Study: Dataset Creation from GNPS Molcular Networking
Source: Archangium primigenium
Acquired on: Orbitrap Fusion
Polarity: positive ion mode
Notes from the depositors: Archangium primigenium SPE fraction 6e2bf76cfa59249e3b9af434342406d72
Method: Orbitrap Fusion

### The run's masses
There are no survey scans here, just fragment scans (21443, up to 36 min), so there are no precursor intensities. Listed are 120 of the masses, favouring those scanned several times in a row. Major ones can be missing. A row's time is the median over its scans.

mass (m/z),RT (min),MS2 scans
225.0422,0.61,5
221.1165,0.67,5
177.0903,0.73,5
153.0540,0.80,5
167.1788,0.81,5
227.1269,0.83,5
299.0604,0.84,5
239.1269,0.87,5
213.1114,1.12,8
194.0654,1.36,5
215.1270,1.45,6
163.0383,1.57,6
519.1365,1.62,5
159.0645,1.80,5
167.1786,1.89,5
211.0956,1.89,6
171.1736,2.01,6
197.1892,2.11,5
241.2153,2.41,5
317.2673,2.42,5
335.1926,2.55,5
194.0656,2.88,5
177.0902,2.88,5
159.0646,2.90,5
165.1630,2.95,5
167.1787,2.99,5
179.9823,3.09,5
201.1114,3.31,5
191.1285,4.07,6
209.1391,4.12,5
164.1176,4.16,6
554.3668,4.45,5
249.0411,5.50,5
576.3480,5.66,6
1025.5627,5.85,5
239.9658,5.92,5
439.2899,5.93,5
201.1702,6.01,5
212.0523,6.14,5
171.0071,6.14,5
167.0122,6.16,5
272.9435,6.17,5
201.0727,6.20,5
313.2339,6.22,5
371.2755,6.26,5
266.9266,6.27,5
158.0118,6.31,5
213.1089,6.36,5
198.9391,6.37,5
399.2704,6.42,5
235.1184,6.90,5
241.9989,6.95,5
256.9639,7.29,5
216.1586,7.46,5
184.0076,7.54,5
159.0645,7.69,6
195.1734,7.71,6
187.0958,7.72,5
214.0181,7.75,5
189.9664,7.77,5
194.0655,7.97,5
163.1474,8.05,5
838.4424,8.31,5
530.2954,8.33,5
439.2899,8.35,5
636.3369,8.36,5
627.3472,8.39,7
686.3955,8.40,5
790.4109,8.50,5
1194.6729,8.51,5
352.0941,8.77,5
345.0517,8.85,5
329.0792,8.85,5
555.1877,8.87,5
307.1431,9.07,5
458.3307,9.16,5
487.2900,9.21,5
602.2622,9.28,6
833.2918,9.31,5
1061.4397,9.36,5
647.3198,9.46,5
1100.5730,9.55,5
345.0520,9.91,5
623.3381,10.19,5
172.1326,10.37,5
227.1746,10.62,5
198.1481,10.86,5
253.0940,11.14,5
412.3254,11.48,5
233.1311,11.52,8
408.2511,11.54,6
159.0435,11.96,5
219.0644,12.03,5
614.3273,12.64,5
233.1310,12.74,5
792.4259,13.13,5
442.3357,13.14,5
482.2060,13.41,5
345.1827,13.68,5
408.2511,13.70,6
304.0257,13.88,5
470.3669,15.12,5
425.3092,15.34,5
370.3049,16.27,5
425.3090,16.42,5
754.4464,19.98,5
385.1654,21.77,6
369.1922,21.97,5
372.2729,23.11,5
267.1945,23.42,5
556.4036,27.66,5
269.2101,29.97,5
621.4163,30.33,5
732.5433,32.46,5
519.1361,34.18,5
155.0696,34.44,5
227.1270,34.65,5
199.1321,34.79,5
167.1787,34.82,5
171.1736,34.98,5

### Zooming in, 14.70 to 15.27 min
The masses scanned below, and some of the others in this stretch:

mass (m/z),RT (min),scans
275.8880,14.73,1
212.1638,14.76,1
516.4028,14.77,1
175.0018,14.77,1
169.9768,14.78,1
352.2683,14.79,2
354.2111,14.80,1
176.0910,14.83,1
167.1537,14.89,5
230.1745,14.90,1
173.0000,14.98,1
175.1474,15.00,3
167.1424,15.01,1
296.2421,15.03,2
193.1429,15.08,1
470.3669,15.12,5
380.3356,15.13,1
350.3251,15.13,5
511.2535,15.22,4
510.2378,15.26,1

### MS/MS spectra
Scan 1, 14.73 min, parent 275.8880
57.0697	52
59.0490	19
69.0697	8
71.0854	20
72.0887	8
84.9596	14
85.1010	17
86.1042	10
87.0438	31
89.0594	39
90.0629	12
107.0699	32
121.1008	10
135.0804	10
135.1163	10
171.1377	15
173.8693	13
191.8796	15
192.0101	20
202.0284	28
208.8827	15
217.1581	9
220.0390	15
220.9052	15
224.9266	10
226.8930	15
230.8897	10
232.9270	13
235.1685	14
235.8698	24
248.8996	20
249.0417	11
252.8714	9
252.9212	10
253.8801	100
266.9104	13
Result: Low-mass fragments fit 71.0854 C5H11+, 69.0697 C5H9+, 59.0490 C3H7O+, 57.0697 C4H9+.

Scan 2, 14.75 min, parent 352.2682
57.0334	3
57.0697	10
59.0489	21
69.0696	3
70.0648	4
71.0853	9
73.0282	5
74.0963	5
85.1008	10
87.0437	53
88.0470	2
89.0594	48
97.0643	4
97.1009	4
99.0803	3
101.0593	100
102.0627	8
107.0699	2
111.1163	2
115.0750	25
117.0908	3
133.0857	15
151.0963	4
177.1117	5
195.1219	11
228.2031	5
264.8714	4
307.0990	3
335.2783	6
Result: C17H38NO6+; most likely C17H34O6 as [M+NH4]+. No structure assigned.
Peak assignments:
  m/z 195.1219 C8H19O5+
  m/z 177.1117 C8H17O4+
  m/z 133.0857 C6H13O3+
  m/z 115.0750 C6H11O2+
  m/z 101.0593 C5H9O2+
  m/z 97.1009 C7H13+
  m/z 97.0643 C6H9O+
  m/z 89.0594 C4H9O2+
  m/z 87.0437 C4H7O2+
  m/z 85.1008 C6H13+
  m/z 73.0282 C3H5O2+
  m/z 71.0853 C5H11+
  m/z 59.0489 C3H7O+
  m/z 57.0697 C4H9+

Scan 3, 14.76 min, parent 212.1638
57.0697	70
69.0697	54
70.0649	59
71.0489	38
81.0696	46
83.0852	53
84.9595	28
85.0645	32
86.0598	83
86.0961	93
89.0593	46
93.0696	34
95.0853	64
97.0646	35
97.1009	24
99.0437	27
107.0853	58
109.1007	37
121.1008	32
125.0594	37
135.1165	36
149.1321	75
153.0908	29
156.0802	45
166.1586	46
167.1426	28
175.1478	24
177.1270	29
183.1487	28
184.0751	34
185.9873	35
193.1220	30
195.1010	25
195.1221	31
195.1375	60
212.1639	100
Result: Losses from the precursor: NH3 to 195.1375, H2O + NH3 to 177.1270, CH2O2 to 166.1586, C3H9NO2 to 121.1008. Low-mass fragments fit 167.1426 C11H19O+, 166.1586 C11H20N+, 153.0908 C9H13O2+, 149.1321 C11H17+, 135.1165 C10H15+, 125.0594 C7H9O2+, 121.1008 C9H13+, 109.1007 C8H13+, 107.0853 C8H11+, 99.0437 C5H7O2+, 97.1009 C7H13+, 97.0646 C6H9O+, 95.0853 C7H11+, 93.0696 C7H9+, 89.0593 C4H9O2+, 86.0961 C5H12N+, 86.0598 C4H8NO+, 85.0645 C5H9O+, 83.0852 C6H11+, 81.0696 C6H9+, 71.0489 C4H7O+, 70.0649 C4H8N+, 69.0697 C5H9+, 57.0697 C4H9+.

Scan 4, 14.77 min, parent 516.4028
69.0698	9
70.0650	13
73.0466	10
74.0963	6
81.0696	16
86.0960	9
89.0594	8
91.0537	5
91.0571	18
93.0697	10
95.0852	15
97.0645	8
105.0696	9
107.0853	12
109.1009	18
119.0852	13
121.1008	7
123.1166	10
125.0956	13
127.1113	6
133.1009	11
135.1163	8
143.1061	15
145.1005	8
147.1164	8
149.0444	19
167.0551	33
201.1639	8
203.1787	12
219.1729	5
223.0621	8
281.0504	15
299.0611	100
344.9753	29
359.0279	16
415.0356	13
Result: Low-mass fragments fit 147.1164 C11H15+, 145.1005 C11H13+, 143.1061 C8H15O2+, 135.1163 C10H15+, 133.1009 C10H13+, 127.1113 C8H15O+, 125.0956 C8H13O+, 123.1166 C9H15+, 121.1008 C9H13+, 119.0852 C9H11+, 109.1009 C8H13+, 107.0853 C8H11+, 105.0696 C8H9+, 97.0645 C6H9O+, 95.0852 C7H11+, 93.0697 C7H9+, 91.0537 C7H7+, 89.0594 C4H9O2+, 86.0960 C5H12N+, 81.0696 C6H9+, 74.0963 C4H12N+, 70.0650 C4H8N+, 69.0698 C5H9+.

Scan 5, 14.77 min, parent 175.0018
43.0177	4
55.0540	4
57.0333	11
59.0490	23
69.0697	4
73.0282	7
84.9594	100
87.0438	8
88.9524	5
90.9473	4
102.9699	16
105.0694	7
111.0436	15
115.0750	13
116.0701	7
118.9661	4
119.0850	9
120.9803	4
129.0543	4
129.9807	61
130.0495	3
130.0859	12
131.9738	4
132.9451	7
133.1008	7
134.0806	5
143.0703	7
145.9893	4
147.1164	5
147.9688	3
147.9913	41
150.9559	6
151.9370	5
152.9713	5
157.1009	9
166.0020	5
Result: Reads as calcium adduct ion (CaC3H7N2O4+).

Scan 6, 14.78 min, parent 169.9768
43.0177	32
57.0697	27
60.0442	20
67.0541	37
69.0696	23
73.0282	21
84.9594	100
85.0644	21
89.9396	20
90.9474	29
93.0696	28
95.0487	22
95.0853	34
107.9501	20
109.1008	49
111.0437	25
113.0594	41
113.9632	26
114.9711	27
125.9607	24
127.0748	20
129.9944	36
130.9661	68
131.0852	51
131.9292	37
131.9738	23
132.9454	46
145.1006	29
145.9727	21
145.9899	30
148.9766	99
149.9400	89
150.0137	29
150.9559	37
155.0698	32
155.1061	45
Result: No confident match or formula.

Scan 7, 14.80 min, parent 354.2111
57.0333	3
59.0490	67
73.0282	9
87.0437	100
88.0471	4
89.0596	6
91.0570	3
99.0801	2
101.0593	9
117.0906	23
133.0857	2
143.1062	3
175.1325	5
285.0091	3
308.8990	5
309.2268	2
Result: Tentative composition C15H32NO8+.
Peak assignments:
  m/z 175.1325 C9H19O3+
  m/z 117.0906 C6H13O2+
  m/z 101.0593 C5H9O2+
  m/z 89.0596 C4H9O2+
  m/z 87.0437 C4H7O2+
  m/z 73.0282 C3H5O2+
  m/z 59.0490 C3H7O+

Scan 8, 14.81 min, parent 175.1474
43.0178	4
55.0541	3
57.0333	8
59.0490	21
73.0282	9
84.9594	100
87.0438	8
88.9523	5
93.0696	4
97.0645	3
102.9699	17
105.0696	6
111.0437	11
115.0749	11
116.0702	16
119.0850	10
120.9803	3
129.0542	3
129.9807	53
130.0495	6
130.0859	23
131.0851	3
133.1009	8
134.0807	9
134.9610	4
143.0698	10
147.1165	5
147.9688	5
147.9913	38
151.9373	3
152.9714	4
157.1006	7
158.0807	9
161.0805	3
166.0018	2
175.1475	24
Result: Tentative composition C13H19+. May be an in-source fragment. Much of the strong signal is not assigned to this ion.

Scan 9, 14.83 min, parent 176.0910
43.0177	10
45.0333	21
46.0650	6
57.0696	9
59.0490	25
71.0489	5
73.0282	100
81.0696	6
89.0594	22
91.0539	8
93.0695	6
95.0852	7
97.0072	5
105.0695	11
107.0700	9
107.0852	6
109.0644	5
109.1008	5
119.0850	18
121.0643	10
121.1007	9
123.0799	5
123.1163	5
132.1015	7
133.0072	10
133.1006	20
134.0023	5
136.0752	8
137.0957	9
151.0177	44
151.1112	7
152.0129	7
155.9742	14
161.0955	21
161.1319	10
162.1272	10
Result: The ion is C7H14NO4+.
Peak assignments:
  m/z 132.1015 C6H14NO2+
  m/z 107.0700 C4H11O3+
  m/z 89.0594 C4H9O2+
  m/z 81.0696 C6H9+
  m/z 73.0282 C3H5O2+
  m/z 71.0489 C4H7O+
  m/z 59.0490 C3H7O+
  m/z 57.0696 C4H9+
  m/z 46.0650 C2H8N+
  m/z 45.0333 C2H5O+
  m/z 43.0177 C2H3O+

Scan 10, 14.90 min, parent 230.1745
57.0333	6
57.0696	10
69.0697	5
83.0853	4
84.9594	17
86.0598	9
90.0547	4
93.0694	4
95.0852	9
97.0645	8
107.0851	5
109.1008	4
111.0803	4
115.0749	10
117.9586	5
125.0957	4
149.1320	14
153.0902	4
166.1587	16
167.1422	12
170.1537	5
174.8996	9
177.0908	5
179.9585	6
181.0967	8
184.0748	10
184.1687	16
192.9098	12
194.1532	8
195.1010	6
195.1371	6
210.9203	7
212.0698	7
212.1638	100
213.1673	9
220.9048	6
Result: The ion is C12H24NO3+.
Peak assignments:
  m/z 212.1638 C12H22NO2+
  m/z 195.1371 C12H19O2+
  m/z 194.1532 C12H20NO+
  m/z 184.1687 C11H22NO+
  m/z 170.1537 C10H20NO+
  m/z 167.1422 C11H19O+
  m/z 166.1587 C11H20N+
  m/z 153.0902 C9H13O2+
  m/z 149.1320 C11H17+
  m/z 125.0957 C8H13O+
  m/z 115.0749 C6H11O2+
  m/z 111.0803 C7H11O+
  m/z 109.1008 C8H13+
  m/z 107.0851 C8H11+
  m/z 97.0645 C6H9O+
  m/z 95.0852 C7H11+
  m/z 93.0694 C7H9+
  m/z 90.0547 C3H8NO2+
  m/z 86.0598 C4H8NO+
  m/z 83.0853 C6H11+
  m/z 69.0697 C5H9+
  m/z 57.0696 C4H9+
  m/z 57.0333 C3H5O+

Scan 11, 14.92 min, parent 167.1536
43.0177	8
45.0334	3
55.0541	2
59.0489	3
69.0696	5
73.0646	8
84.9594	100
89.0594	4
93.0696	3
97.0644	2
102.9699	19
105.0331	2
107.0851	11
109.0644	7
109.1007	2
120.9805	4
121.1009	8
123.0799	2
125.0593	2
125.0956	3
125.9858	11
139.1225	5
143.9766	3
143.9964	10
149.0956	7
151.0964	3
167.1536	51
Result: Tentative composition C10H19N2+. This spectrum alone may not be enough to confirm it. Much of the strong signal is not assigned to this ion.

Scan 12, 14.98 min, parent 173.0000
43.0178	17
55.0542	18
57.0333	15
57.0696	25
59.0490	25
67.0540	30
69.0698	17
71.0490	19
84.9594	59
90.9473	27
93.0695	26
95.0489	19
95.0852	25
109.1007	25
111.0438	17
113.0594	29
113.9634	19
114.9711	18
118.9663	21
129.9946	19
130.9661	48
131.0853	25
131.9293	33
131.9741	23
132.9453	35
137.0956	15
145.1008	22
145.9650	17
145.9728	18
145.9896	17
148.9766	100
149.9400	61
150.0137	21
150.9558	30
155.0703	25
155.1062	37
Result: Losses from the precursor: HCN to 145.9896, HNCO to 129.9946. Low-mass fragments fit 57.0333 C3H5O+, 43.0178 C2H3O+.

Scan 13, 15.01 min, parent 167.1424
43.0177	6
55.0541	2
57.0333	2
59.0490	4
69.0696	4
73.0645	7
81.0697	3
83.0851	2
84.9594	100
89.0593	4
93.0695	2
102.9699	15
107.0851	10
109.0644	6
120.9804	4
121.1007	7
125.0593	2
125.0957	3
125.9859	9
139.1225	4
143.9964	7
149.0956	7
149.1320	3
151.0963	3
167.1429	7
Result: C11H19O+; most likely C11H18O as [M+H]+. No structure assigned. Much of the strong signal is not assigned to this ion.

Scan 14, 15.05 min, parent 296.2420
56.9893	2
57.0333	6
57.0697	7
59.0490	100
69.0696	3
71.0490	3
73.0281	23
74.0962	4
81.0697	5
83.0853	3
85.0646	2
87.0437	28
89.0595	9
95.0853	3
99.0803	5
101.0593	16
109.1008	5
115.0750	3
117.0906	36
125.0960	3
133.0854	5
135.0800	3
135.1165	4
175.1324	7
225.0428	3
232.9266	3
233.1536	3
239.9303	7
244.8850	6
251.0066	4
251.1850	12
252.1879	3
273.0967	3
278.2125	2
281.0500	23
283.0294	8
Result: C14H34NO5+; most likely C14H30O5 as [M+NH4]+. No structure assigned.
Peak assignments:
  m/z 251.1850 C12H27O5+
  m/z 133.0854 C6H13O3+
  m/z 117.0906 C6H13O2+
  m/z 109.1008 C8H13+
  m/z 101.0593 C5H9O2+
  m/z 99.0803 C6H11O+
  m/z 89.0595 C4H9O2+
  m/z 87.0437 C4H7O2+
  m/z 81.0697 C6H9+
  m/z 73.0281 C3H5O2+
  m/z 59.0490 C3H7O+
  m/z 57.0697 C4H9+
  m/z 57.0333 C3H5O+

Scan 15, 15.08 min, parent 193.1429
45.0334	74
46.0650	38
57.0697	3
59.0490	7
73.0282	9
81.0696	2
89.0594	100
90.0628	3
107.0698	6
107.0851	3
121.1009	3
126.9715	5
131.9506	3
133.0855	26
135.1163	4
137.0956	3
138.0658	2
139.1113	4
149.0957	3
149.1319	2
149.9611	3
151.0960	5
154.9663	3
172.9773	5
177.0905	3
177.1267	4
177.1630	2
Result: C9H21O4+; most likely C9H20O4 as [M+H]+. No structure assigned.
Peak assignments:
  m/z 151.0960 C6H15O4+
  m/z 139.1113 C9H15O+
  m/z 133.0855 C6H13O3+
  m/z 107.0698 C4H11O3+
  m/z 89.0594 C4H9O2+
  m/z 73.0282 C3H5O2+
  m/z 59.0490 C3H7O+
  m/z 45.0334 C2H5O+

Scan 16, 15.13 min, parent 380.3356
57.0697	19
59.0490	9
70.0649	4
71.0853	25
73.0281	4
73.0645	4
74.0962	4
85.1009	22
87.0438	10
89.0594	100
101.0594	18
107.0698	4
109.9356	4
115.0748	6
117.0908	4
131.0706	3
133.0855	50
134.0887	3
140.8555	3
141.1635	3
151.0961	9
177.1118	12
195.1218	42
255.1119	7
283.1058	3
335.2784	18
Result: Likely 3,6,9,12-Tetraoxatetracosan-1-ol, CCCCCCCCCCCCOCCOCCOCCOCCO or a close isomer (C20H42O5, [M+NH4]+). Likely class: Organooxygen compounds.
Peak assignments:
  m/z 335.2784 C18H39O5+
  m/z 195.1218 C8H19O5+
  m/z 151.0961 C6H15O4+
  m/z 115.0748 C6H11O2+
  m/z 107.0698 C4H11O3+
  m/z 101.0594 C5H9O2+
  m/z 87.0438 C4H7O2+
  m/z 85.1009 C6H13+
  m/z 73.0645 C4H9O+
  m/z 73.0281 C3H5O2+
  m/z 71.0853 C5H11+
  m/z 59.0490 C3H7O+
  m/z 57.0697 C4H9+

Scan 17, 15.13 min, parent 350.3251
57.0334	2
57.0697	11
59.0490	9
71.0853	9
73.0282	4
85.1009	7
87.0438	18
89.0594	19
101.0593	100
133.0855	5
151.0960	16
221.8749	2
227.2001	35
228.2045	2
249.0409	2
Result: C19H44NO4+; most likely C19H40O4 as [M+NH4]+. No structure assigned.
Ranked candidates for C19H40O4 [M+NH4]+:
  45% 2-[2-(2-tridecoxyethoxy)ethoxy]ethanol, CCCCCCCCCCCCCOCCOCCOCCO
  5% 2-[2-[2-(11-methyldodecoxy)ethoxy]ethoxy]ethanol, CC(C)CCCCCCCCCCOCCOCCOCCO
  50% none of these
Peak assignments:
  m/z 151.0960 C6H15O4+
  m/z 101.0593 C5H9O2+
  m/z 87.0438 C4H7O2+
  m/z 85.1009 C6H13+
  m/z 73.0282 C3H5O2+
  m/z 71.0853 C5H11+
  m/z 59.0490 C3H7O+
  m/z 57.0697 C4H9+

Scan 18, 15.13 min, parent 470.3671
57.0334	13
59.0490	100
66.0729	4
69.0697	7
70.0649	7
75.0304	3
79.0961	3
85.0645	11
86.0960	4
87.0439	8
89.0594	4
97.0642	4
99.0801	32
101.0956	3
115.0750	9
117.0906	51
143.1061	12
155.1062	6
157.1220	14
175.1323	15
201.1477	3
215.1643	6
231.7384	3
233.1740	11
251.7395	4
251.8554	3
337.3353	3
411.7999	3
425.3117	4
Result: Tentative composition C23H52NO8+.
Peak assignments:
  m/z 233.1740 C12H25O4+
  m/z 215.1643 C12H23O3+
  m/z 175.1323 C9H19O3+
  m/z 157.1220 C9H17O2+
  m/z 155.1062 C9H15O2+
  m/z 143.1061 C8H15O2+
  m/z 117.0906 C6H13O2+
  m/z 115.0750 C6H11O2+
  m/z 99.0801 C6H11O+
  m/z 87.0439 C4H7O2+
  m/z 85.0645 C5H9O+
  m/z 69.0697 C5H9+
  m/z 59.0490 C3H7O+
  m/z 57.0334 C3H5O+

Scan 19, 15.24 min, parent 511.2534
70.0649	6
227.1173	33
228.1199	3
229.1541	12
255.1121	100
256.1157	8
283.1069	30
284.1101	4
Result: C27H35N4O6+; most likely C27H34N4O6 as [M+H]+. No structure assigned.
Peak assignments:
  m/z 283.1069 C16H15N2O3+
  m/z 255.1121 C15H15N2O2+
  m/z 229.1541 C11H21N2O3+
  m/z 227.1173 C14H15N2O+
  m/z 70.0649 C4H8N+

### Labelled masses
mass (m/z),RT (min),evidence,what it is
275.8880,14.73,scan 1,not assigned
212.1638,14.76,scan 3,not assigned
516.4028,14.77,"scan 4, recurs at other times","not assigned (perhaps background, or a peak's tail)"
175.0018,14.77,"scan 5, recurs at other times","probably a calcium adduct ion (perhaps background, or a peak's tail)"
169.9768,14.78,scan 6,not assigned
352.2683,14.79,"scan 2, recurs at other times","probably C17H34O6 [M+NH4]+ (perhaps background, or a peak's tail)"
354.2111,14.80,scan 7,tentatively C15H32NO8+
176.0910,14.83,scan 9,C7H14NO4+
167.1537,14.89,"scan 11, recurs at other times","tentatively C10H19N2+ (the spectrum may be mixed) (perhaps background, or a peak's tail)"
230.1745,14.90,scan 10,C12H24NO3+
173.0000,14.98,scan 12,not assigned
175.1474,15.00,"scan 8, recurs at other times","tentatively C13H19+ (the spectrum may be mixed) (perhaps background, or a peak's tail)"
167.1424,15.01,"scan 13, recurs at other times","probably C11H18O [M+H]+ (the spectrum may be mixed) (perhaps background, or a peak's tail)"
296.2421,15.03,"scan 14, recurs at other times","probably C14H30O5 [M+NH4]+ (perhaps background, or a peak's tail)"
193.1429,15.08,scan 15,probably C9H20O4 [M+H]+
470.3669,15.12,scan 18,tentatively C23H52NO8+
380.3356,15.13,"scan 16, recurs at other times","likely 3,6,9,12-Tetraoxatetracosan-1-ol or an isomer, C20H42O5 [M+NH4]+, usually a lab contaminant (perhaps background, or a peak's tail)"
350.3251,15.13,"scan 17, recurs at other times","probably C19H40O4 [M+NH4]+ (perhaps background, or a peak's tail)"
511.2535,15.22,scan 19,probably C27H34N4O6 [M+H]+
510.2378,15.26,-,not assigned